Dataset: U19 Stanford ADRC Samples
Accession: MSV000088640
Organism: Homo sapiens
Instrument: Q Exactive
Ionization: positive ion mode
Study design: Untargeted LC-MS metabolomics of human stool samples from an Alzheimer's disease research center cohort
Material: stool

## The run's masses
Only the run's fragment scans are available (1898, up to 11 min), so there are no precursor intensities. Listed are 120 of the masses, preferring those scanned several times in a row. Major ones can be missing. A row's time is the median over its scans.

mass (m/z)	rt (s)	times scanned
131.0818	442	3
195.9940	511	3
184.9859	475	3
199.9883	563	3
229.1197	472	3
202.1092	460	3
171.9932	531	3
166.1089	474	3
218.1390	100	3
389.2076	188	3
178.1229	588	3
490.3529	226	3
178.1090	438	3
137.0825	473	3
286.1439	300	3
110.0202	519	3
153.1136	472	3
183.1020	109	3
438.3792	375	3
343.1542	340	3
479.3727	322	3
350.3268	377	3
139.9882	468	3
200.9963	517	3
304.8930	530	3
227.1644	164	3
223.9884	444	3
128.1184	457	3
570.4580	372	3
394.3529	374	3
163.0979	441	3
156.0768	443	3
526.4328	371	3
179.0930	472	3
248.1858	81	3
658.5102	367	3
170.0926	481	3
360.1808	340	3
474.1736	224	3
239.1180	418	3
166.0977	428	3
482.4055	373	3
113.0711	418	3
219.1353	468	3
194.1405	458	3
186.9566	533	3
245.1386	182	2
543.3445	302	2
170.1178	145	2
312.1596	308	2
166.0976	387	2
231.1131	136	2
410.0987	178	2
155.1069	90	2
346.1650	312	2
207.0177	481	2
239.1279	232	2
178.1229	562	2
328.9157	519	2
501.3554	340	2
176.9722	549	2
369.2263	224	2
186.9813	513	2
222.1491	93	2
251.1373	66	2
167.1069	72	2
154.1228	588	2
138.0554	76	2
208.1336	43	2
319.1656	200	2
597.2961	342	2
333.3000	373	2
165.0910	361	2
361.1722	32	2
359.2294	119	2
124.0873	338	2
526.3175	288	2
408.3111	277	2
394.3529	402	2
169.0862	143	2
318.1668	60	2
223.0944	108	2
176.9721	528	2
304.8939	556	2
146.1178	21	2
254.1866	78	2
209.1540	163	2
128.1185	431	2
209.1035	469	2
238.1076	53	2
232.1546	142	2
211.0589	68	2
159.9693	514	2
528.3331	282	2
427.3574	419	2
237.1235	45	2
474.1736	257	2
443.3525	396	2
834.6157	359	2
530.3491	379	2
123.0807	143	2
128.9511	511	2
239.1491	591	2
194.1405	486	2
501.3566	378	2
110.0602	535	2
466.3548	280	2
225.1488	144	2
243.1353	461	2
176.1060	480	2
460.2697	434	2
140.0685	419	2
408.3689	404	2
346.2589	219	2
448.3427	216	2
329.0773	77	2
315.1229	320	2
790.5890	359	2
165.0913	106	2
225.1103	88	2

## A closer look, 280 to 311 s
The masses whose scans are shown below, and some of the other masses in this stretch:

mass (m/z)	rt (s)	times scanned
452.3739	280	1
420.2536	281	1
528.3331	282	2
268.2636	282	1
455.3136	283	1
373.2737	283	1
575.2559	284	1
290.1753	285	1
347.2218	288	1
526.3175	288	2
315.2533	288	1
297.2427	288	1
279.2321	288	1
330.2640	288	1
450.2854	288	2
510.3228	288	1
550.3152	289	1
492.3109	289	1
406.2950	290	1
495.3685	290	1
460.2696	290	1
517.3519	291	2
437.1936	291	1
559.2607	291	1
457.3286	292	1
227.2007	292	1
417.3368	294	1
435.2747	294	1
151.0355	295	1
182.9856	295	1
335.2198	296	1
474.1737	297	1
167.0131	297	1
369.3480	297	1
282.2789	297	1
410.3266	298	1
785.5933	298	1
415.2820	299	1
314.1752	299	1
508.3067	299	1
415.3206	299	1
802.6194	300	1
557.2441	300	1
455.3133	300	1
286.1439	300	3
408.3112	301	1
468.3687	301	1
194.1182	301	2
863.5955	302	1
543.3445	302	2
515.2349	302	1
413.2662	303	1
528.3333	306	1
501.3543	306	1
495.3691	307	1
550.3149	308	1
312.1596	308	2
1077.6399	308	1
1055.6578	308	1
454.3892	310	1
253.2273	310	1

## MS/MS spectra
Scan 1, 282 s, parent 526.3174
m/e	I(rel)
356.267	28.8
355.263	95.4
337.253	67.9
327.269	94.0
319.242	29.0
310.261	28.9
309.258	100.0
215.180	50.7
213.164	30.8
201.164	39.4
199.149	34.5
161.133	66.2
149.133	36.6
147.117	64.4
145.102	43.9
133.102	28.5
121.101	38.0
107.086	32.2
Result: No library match. Candidate ion formulas, none certain: C31H44NO6+, score 0.78. Assuming C31H44NO6+: peaks explained: 355.263 C24H35O2+, 337.253 C24H33O+, 327.269 C23H35O+, 319.242 C24H31+, 309.258 C23H33+, 215.180 C16H23+, 213.164 C16H21+, 201.164 C15H21+, 199.149 C15H19+, 161.133 C12H17+, 149.133 C11H17+, 147.117 C11H15+, 145.102 C11H13+, 133.102 C10H13+, 121.101 C9H13+, 107.086 C8H11+.

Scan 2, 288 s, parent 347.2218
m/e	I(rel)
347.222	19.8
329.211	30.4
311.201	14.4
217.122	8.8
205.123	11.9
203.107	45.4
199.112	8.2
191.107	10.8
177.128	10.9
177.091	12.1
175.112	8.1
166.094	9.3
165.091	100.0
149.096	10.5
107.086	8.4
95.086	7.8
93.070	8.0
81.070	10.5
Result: Ion C21H31O4+, likely [M+H]+ of C21H30O4; structure open.
Candidates for C21H30O4 [M+H]+, with the chance of each:
0.13 Cc1c(C)c2c(c(C)c1O)C=CC(C)(CCCC(C)CCC(=O)O)O2 (in silico)
0.87 something else
Peak assignments:
81.070 C6H9+
93.070 C7H9+
95.086 C7H11+
107.086 C8H11+
149.096 C10H13O+
165.091 C10H13O2+
175.112 C12H15O+
177.091 C11H13O2+
177.128 C12H17O+
191.107 C12H15O2+
199.112 C14H15O+
203.107 C13H15O2+
205.123 C13H17O2+
217.122 C14H17O2+
311.201 C21H27O2+ loss of 2 H2O
329.211 C21H29O3+ loss of H2O
347.222 precursor

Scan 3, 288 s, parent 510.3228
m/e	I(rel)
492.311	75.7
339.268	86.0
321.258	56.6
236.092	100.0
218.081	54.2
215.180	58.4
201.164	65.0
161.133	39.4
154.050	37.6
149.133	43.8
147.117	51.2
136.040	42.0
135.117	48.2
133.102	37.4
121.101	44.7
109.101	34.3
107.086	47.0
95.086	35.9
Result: Best ion formula, uncertain: C31H44NO5+.
Peak assignments:
95.086 C7H11+
107.086 C8H11+
109.101 C8H13+
121.101 C9H13+
133.102 C10H13+
135.117 C10H15+
136.040 C7H6NO2+
147.117 C11H15+
149.133 C11H17+
154.050 C7H8NO3+
161.133 C12H17+
201.164 C15H21+
215.180 C16H23+
218.081 C12H12NO3+
236.092 C12H14NO4+
321.258 C24H33+
339.268 C24H35O+
492.311 C31H42NO4+ loss of H2O

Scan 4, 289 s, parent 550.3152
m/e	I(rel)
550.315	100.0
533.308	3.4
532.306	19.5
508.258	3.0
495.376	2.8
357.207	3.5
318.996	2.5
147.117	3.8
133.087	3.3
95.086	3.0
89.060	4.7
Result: Ion C31H45NNaO6+, likely [M+Na]+ of C31H45NO6; structure open. Another ion of the same compound would help confirm this.
Peak assignments:
95.086 C7H11+
147.117 C11H15+
357.207 C22H29O4+
532.306 C31H43NNaO5+ loss of H2O
550.315 precursor

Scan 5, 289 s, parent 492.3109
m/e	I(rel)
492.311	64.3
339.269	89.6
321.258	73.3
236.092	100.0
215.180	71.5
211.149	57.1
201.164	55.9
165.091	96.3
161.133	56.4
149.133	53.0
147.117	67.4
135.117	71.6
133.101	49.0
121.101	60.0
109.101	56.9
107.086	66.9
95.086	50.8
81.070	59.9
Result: Ion C31H42NO4+, likely [M+H-2H2O]+ of C31H45NO6; structure open. Class: Steroids and steroid derivatives.
Candidates for C31H45NO6 [M+H-2H2O]+, with the chance of each:
0.12 CC(CCC(=O)Nc1ccc(O)c(C(=O)O)c1)C1CCC2C3CCC4CC(O)CCC4(C)C3CC(O)C12C (in silico)
0.05 CC(CCC(=O)Nc1ccc(O)c(C(=O)O)c1)C1CCC2C3C(O)CC4CC(O)CCC4(C)C3CCC12C
0.83 something else
Peak assignments:
81.070 C6H9+
95.086 C7H11+
107.086 C8H11+
109.101 C8H13+
121.101 C9H13+
133.101 C10H13+
135.117 C10H15+
147.117 C11H15+
149.133 C11H17+
161.133 C12H17+
165.091 C10H13O2+
201.164 C15H21+
211.149 C16H19+
215.180 C16H23+
236.092 C12H14NO4+
321.258 C24H33+
339.269 C24H35O+
492.311 precursor

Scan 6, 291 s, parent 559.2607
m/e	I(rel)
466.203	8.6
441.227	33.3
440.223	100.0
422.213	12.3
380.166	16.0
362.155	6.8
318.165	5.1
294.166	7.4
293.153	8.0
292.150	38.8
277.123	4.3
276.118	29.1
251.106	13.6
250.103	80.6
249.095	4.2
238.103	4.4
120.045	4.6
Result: Ion C33H36FN2O5+, likely [M+H]+ of C33H35FN2O5; structure open.
Peak assignments:
120.045 C7H6NO+
238.103 C16H13FN+
250.103 C17H13FN+
276.118 C19H15FN+
292.150 C20H19FN+
294.166 C20H21FN+
318.165 C22H21FN+

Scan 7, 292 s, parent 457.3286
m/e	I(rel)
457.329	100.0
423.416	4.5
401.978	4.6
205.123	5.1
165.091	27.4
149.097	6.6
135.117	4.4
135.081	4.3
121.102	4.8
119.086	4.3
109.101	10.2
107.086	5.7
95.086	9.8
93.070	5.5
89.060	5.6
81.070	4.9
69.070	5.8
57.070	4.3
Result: Best ion formula, uncertain: C27H46NaO4+. A better scan would help confirm this.
Candidates for C27H46O4 [M+Na]+, with the chance of each:
0.09 Cc1c(C)c2c(c(C)c1O)CCC(C)(CCCC(C)CCCC(C)(O)CCC(C)O)O2 (in silico)
0.04 Cc1cc(O)cc2c1OC(C)(CCCC(C)CCCC(C)CCCC(CO)CO)CC2
0.87 something else
Peak assignments:
57.070 C4H9+
69.070 C5H9+
81.070 C6H9+
93.070 C7H9+
95.086 C7H11+
107.086 C8H11+
109.101 C8H13+
119.086 C9H11+
121.102 C9H13+
135.081 C9H11O+
135.117 C10H15+
149.097 C10H13O+
165.091 C10H13O2+
205.123 C13H17O2+
457.329 precursor

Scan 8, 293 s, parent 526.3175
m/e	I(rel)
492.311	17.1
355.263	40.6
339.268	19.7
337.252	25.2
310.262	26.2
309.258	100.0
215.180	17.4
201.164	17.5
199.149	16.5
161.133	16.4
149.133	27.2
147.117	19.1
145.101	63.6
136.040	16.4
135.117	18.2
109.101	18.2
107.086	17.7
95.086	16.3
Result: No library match. Candidate ion formulas, none certain: C31H44NO6+, score 0.76. Assuming C31H44NO6+: fragment formulas: 355.263 C24H35O2+, 339.268 C24H35O+, 337.252 C24H33O+, 309.258 C23H33+, 215.180 C16H23+, 201.164 C15H21+, 199.149 C15H19+, 161.133 C12H17+, 149.133 C11H17+, 147.117 C11H15+, 145.101 C11H13+, 136.040 C7H6NO2+, 135.117 C10H15+, 109.101 C8H13+, 107.086 C8H11+, 95.086 C7H11+.

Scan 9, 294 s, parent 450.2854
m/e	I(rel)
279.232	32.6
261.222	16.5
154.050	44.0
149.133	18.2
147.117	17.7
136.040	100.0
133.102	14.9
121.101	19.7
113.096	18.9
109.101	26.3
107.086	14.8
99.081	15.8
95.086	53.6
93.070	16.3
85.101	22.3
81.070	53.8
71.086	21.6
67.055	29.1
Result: The ion is C25H40NO6+.
Peak assignments:
67.055 C5H7+
71.086 C5H11+
81.070 C6H9+
85.101 C6H13+
93.070 C7H9+
95.086 C7H11+
99.081 C6H11O+
107.086 C8H11+
109.101 C8H13+
113.096 C7H13O+
121.101 C9H13+
133.102 C10H13+
136.040 C7H6NO2+
147.117 C11H15+
149.133 C11H17+
154.050 C7H8NO3+
261.222 C18H29O+
279.232 C18H31O2+

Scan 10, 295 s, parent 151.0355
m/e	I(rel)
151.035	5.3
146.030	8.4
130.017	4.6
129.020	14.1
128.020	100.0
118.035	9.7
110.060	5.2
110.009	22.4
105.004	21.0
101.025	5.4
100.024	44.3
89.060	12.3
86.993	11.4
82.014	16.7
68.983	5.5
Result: Likely magnesium adduct ion: MgC5H7N2O2+.

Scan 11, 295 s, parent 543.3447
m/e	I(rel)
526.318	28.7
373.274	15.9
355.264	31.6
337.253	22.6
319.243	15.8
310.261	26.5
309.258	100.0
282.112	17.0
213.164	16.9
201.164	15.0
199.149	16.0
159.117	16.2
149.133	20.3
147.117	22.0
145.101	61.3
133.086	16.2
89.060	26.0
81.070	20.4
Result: Best ion formula, uncertain: C31H47N2O6+.
Candidates for C31H43NO6 [M+NH4]+, with the chance of each:
0.06 Cc1ccc(OC(=O)CCC(C)C2CCC3C4CCC5CC(O)CCC5(C)C4CC(=O)C23C)c([N+](=O)[O-])c1 (in silico)
0.04 CC(CCC(=O)Nc1ccc(O)c(C(=O)O)c1)C1CCC2C3CCC4CC(O)CCC4(C)C3CC(=O)C12C (in silico)
0.90 something else
Peak assignments:
81.070 C6H9+
145.101 C11H13+
147.117 C11H15+
149.133 C11H17+
159.117 C12H15+
199.149 C15H19+
201.164 C15H21+
213.164 C16H21+
282.112 C17H16NO3+
309.258 C23H33+
319.243 C24H31+
337.253 C24H33O+
355.264 C24H35O2+
373.274 C24H37O3+
526.318 C31H44NO6+ loss of NH3

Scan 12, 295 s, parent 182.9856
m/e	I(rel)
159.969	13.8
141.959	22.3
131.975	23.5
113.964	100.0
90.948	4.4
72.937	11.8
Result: Reads as inorganic or metal-containing ion.

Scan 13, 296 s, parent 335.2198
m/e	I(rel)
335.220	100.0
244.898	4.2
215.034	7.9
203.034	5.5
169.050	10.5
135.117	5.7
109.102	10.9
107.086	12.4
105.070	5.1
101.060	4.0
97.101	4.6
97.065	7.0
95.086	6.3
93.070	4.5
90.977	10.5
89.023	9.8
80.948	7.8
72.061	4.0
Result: Best ion formula, uncertain: C18H32NaO4+. A better scan would help confirm this.
Peak assignments:
89.023 C3H5O3+
93.070 C7H9+
95.086 C7H11+
97.065 C6H9O+
97.101 C7H13+
101.060 C5H9O2+
105.070 C8H9+
107.086 C8H11+
109.102 C8H13+
135.117 C10H15+
335.220 precursor

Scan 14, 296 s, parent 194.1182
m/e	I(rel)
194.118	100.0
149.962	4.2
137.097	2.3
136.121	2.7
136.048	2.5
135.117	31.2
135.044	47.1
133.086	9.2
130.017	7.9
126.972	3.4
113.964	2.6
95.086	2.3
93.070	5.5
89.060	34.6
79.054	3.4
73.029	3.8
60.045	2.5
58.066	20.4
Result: Best ion formula, uncertain: C11H16NO2+.
Peak assignments:
58.066 C3H8N+
60.045 C2H6NO+
73.029 C3H5O2+
79.054 C6H7+
93.070 C7H9+
95.086 C7H11+ loss of C4H5NO2
135.044 C8H7O2+ loss of C3H9N
135.117 C10H15+ loss of CHNO2
137.097 C9H13O+ loss of C2H3NO
194.118 precursor

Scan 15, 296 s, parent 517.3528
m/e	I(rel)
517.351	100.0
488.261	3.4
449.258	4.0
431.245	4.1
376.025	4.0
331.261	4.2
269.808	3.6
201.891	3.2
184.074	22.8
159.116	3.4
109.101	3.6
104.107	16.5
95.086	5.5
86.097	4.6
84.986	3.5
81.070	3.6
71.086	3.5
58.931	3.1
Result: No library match. No formula scored well. Low-mass fragments fit 109.101 C8H13+, 104.107 C5H14NO+, 95.086 C7H11+, 86.097 C5H12N+, 81.070 C6H9+, 71.086 C5H11+. Possible markers: 104.107 (choline).

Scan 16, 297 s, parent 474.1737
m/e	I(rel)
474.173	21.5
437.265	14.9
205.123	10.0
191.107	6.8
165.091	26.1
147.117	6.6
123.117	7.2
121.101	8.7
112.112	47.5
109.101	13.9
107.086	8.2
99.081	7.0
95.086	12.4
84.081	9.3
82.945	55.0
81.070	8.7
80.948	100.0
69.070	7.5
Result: Best ion formula, uncertain: C28H28NO4S+. Much of the strong signal is not assigned to this ion.

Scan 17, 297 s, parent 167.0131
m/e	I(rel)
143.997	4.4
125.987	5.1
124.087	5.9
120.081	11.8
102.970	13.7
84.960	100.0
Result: Likely calcium adduct ion: CaC5H7N2O2+.

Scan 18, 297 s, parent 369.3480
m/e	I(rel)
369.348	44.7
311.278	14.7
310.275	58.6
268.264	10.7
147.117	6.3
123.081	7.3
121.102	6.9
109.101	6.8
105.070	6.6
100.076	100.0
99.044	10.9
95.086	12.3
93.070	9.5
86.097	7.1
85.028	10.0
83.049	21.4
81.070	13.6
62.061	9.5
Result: The ion is C22H45N2O2+.
Peak assignments:
62.061 C2H8NO+
81.070 C6H9+
83.049 C5H7O+
85.028 C4H5O2+
86.097 C5H12N+
93.070 C7H9+
95.086 C7H11+
99.044 C5H7O2+
100.076 C5H10NO+
105.070 C8H9+
109.101 C8H13+
121.102 C9H13+
123.081 C8H11O+
147.117 C11H15+
268.264 C17H34NO+
310.275 C19H36NO2+ loss of C3H9N
369.348 precursor

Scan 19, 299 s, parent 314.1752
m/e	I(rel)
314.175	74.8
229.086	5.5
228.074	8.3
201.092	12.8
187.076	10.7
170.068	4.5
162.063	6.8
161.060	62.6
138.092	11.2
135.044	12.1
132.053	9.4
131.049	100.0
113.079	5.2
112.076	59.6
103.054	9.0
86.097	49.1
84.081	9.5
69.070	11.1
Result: The ion is C19H24NO3+.
Peak assignments:
69.070 C5H9+
84.081 C5H10N+
86.097 C5H12N+
103.054 C8H7+
112.076 C6H10NO+
131.049 C9H7O+
135.044 C8H7O2+
138.092 C8H12NO+
161.060 C10H9O2+
187.076 C12H11O2+
201.092 C13H13O2+
229.086 C14H13O3+ loss of C5H11N
314.175 precursor

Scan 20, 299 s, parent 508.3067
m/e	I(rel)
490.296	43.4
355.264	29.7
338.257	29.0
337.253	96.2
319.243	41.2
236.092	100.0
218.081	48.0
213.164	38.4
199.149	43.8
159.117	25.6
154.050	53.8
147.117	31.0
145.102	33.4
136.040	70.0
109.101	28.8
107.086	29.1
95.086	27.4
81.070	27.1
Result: The ion is C31H42NO5+.
Peak assignments:
81.070 C6H9+
95.086 C7H11+
107.086 C8H11+
109.101 C8H13+
136.040 C7H6NO2+
145.102 C11H13+
147.117 C11H15+
154.050 C7H8NO3+
159.117 C12H15+
199.149 C15H19+
213.164 C16H21+
218.081 C12H12NO3+
236.092 C12H14NO4+
319.243 C24H31+
337.253 C24H33O+
355.264 C24H35O2+
490.296 C31H40NO4+ loss of H2O

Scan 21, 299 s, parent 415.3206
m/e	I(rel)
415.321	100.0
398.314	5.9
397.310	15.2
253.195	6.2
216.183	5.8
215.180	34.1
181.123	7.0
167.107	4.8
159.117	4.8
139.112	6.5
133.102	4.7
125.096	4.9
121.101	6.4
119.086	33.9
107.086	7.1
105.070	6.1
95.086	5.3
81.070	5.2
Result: The ion is C27H43O3+.
Peak assignments:
81.070 C6H9+
95.086 C7H11+
105.070 C8H9+
107.086 C8H11+
119.086 C9H11+
121.101 C9H13+
125.096 C8H13O+
133.102 C10H13+
139.112 C9H15O+
159.117 C12H15+
167.107 C10H15O2+
181.123 C11H17O2+
215.180 C16H23+
253.195 C19H25+
397.310 C27H41O2+ loss of H2O
415.321 precursor

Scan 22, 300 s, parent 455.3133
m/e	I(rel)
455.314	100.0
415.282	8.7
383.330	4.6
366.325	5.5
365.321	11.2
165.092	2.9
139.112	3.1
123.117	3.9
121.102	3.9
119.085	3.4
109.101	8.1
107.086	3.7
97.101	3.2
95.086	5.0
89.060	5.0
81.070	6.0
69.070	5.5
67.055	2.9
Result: Best ion formula, uncertain: C27H44NaO4+.
Peak assignments:
67.055 C5H7+
69.070 C5H9+
81.070 C6H9+
95.086 C7H11+
97.101 C7H13+
107.086 C8H11+
109.101 C8H13+
119.085 C9H11+
121.102 C9H13+
123.117 C9H15+
139.112 C9H15O+
165.092 C10H13O2+
415.282 C24H40NaO4+ loss of C3H4
455.314 precursor

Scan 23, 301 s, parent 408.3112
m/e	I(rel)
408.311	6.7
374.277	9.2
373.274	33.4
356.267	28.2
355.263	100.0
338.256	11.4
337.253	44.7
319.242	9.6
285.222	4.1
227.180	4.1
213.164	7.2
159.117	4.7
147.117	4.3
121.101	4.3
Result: [M+NH4]+ of C24H38O4; a weak lead is 7alpha-hydroxy-3-oxo-5beta-cholan-24-oate, CC(CCC(=O)O)C1CCC2C3C(O)CC4CC(=O)CCC4(C)C3CCC12C or something close to it.
Candidates for C24H38O4 [M+NH4]+, with the chance of each:
0.41 7alpha-hydroxy-3-oxo-5beta-cholan-24-oate, CC(CCC(=O)O)C1CCC2C3C(O)CC4CC(=O)CCC4(C)C3CCC12C
0.24 12alpha-hydroxy-3-oxo-5beta-cholan-24-oate, CC(CCC(=O)O)C1CCC2C3CCC4CC(=O)CCC4(C)C3CC(O)C12C
0.06 3beta-Hydroxy-11-oxo-5beta-cholan-24-oic Acid, CC(CCC(=O)O)C1CCC2C3CCC4CC(O)CCC4(C)C3C(=O)CC12C
0.05 CC(CCC(=O)O)C1CCC2C3CC(=O)C4CC(O)CCC4(C)C3CCC12C
0.24 something else
Peak assignments:
121.101 C9H13+
147.117 C11H15+
159.117 C12H15+
213.164 C16H21+
319.242 C24H31+
337.253 C24H33O+
355.263 C24H35O2+ loss of 2 H2O + NH3
373.274 C24H37O3+ loss of H2O + NH3
408.311 precursor

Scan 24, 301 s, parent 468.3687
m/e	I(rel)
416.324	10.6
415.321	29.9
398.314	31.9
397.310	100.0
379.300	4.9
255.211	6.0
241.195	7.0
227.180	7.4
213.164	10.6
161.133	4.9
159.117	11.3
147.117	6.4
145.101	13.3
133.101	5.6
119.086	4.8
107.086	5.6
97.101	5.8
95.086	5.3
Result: Level 2: trihydroxycholestanoic acid | C27H46O5 | [M+NH4]+ | CC(CCCC(C)C1CCC2C3C(O)CC4CC(O)CCC4(C)C3CC(O)C12C)C(=O)O.
Peak assignments:
95.086 C7H11+
97.101 C7H13+
107.086 C8H11+
119.086 C9H11+
133.101 C10H13+
145.101 C11H13+
147.117 C11H15+
159.117 C12H15+
161.133 C12H17+
213.164 C16H21+
227.180 C17H23+
241.195 C18H25+
255.211 C19H27+
379.300 C27H39O+
397.310 C27H41O2+
415.321 C27H43O3+ loss of 2 H2O + NH3

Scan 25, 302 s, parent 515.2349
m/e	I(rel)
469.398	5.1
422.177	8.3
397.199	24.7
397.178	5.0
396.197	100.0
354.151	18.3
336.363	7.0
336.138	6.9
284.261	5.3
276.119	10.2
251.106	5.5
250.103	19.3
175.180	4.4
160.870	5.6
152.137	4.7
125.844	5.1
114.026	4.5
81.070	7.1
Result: Tentatively CC(C)c1c(C(=O)Nc2ccccc2)c(-c2ccccc2)c(-c2ccc(F)cc2)n1CCC(O)CC(=O)O (C31H31FN2O4, [M+H]+). Class: Pyrroles.
Candidates for C31H31FN2O4 [M+H]+, with the chance of each:
0.67 CC(C)c1c(C(=O)Nc2ccccc2)c(-c2ccccc2)c(-c2ccc(F)cc2)n1CCC(O)CC(=O)O
0.33 something else
Peak assignments:
81.070 C6H9+
250.103 C17H13FN+
276.119 C19H15FN+
336.138 C24H18NO+
354.151 C21H21FNO3+

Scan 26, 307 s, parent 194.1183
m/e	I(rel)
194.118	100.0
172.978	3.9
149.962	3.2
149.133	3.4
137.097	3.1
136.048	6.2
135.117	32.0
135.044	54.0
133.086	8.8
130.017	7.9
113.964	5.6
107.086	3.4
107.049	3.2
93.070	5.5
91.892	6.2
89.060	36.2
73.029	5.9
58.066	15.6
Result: Best ion formula, uncertain: C11H16NO2+.
Peak assignments:
58.066 C3H8N+
73.029 C3H5O2+
93.070 C7H9+
107.049 C7H7O+ loss of C4H9NO
107.086 C8H11+ loss of C3H5NO2
135.044 C8H7O2+ loss of C3H9N
135.117 C10H15+ loss of CHNO2
137.097 C9H13O+ loss of C2H3NO
194.118 precursor

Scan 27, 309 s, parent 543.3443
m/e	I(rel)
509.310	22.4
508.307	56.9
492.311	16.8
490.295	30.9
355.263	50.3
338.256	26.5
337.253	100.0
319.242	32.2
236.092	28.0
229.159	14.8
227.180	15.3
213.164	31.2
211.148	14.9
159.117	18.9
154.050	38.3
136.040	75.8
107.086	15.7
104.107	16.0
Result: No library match. Candidate ion formulas, none certain: C31H47N2O6+, score 0.17. Losses from the precursor: H2O + NH3 to 508.307. Low-mass fragments fit 159.117 C12H15+, 154.050 C7H8NO3+, 107.086 C8H11+, 104.107 C5H14NO+. Possible markers: 104.107 (choline).

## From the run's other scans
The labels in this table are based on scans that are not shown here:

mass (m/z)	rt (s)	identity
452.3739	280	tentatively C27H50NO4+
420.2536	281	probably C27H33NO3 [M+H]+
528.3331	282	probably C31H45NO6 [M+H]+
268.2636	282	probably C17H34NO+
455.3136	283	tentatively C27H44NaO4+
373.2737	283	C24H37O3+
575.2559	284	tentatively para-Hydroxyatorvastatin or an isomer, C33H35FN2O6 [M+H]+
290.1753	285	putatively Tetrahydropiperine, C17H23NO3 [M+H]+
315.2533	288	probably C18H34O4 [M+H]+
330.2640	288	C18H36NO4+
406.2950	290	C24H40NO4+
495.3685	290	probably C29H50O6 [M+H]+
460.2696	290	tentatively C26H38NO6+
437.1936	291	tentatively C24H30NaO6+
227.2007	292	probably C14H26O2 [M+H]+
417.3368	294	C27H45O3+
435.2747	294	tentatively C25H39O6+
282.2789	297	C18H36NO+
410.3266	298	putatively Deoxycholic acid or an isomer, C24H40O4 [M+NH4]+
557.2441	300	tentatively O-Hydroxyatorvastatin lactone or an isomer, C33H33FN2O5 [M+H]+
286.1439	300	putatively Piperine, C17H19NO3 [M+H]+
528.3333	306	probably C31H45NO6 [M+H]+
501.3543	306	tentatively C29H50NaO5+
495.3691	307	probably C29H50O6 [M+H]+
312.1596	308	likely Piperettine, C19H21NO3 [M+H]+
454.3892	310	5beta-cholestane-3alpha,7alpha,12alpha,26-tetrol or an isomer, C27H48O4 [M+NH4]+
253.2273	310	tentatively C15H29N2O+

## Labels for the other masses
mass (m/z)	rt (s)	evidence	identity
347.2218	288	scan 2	probably C21H30O4 [M+H]+
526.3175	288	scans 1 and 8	unlabelled
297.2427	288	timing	probably [M+H-H2O]+ of the molecule that gives 315.2533 (C18H34O4)
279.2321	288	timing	probably [M+H-2H2O]+ of the molecule that gives 315.2533 (C18H34O4)
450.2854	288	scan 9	C25H40NO6+
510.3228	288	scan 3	tentatively C31H44NO5+
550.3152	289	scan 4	probably C31H45NO6 [M+Na]+
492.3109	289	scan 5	probably C31H45NO6 [M+H-2H2O]+
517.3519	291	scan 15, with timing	probably [M+Na]+ of the molecule that gives 495.3685 (C29H50O6)
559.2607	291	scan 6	probably C33H35FN2O5 [M+H]+
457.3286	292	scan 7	tentatively C27H46NaO4+
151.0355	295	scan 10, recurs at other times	probably a magnesium adduct ion (perhaps background, or a peak's tail)
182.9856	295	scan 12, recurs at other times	probably an inorganic or metal-containing ion (perhaps background, or a peak's tail)
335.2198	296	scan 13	tentatively C18H32NaO4+
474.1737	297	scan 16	tentatively C28H28NO4S+ (the spectrum may be mixed)
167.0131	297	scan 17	probably a calcium adduct ion
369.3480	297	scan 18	C22H45N2O2+
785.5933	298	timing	probably [2M+H]+ of the molecule that gives 410.3266 (putatively Deoxycholic acid or an isomer)
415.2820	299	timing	probably [M+Na]+ of the molecule that gives 410.3266 (putatively Deoxycholic acid or an isomer)
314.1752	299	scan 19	C19H24NO3+
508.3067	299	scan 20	C31H42NO5+
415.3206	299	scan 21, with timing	probably [M+H-2H2O]+ of the molecule that gives 468.3687 (putatively trihydroxycholestanoic acid)
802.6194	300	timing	probably [2M+NH4]+ of the molecule that gives 410.3266 (putatively Deoxycholic acid or an isomer)
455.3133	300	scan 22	tentatively C27H44NaO4+
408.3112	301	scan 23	tentatively 7alpha-hydroxy-3-oxo-5beta-cholan-24-oate or an isomer, C24H38O4 [M+NH4]+
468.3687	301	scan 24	putatively trihydroxycholestanoic acid, C27H46O5 [M+NH4]+
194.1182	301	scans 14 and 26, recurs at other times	tentatively C11H16NO2+ (perhaps background, or a peak's tail)
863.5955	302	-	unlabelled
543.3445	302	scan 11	tentatively C31H47N2O6+
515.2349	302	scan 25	tentatively CC(C)c1c(C(=O)Nc2ccccc2)c(-c2ccccc2)c(-c2ccc(F)cc2)n1CCC(O)CC(=O)O, C31H31FN2O4 [M+H]+
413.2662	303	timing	probably [M+Na]+ of the molecule that gives 408.3112 (tentatively 7alpha-hydroxy-3-oxo-5beta-cholan-24-oate or an isomer)
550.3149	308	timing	probably [M+Na]+ of the molecule that gives 528.3333 (C31H45NO6)
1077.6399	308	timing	probably [2M+Na]+ of the molecule that gives 528.3333 (C31H45NO6)
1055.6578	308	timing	probably [2M+H]+ of the molecule that gives 528.3333 (C31H45NO6)

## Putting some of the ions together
- At 288 s, 3 masses probably come from one molecule, C18H34O4: 315.2533 [M+H]+, 297.2427 [M+H-H2O]+ and 279.2321 [M+H-2H2O]+.
- At 290 s, 2 masses probably come from one molecule, C29H50O6: 495.3685 [M+H]+ and 517.3519 [M+Na]+.
- At 298 s, 4 masses probably come from one molecule, putatively Deoxycholic acid or an isomer (C24H40O4): 410.3266 [M+NH4]+, 415.2820 [M+Na]+, 785.5933 [2M+H]+ and 802.6194 [2M+NH4]+.
- At 301 s, 2 masses probably come from one molecule, tentatively 7alpha-hydroxy-3-oxo-5beta-cholan-24-oate or an isomer (C24H38O4): 408.3112 [M+NH4]+ and 413.2662 [M+Na]+.
- At 301 s, 2 masses probably come from one molecule, putatively trihydroxycholestanoic acid (C27H46O5): 468.3687 [M+NH4]+ and 415.3206 [M+H-2H2O]+.
- At 306 s, 4 masses probably come from one molecule, C31H45NO6: 528.3333 [M+H]+, 550.3149 [M+Na]+, 1055.6578 [2M+H]+ and 1077.6399 [2M+Na]+.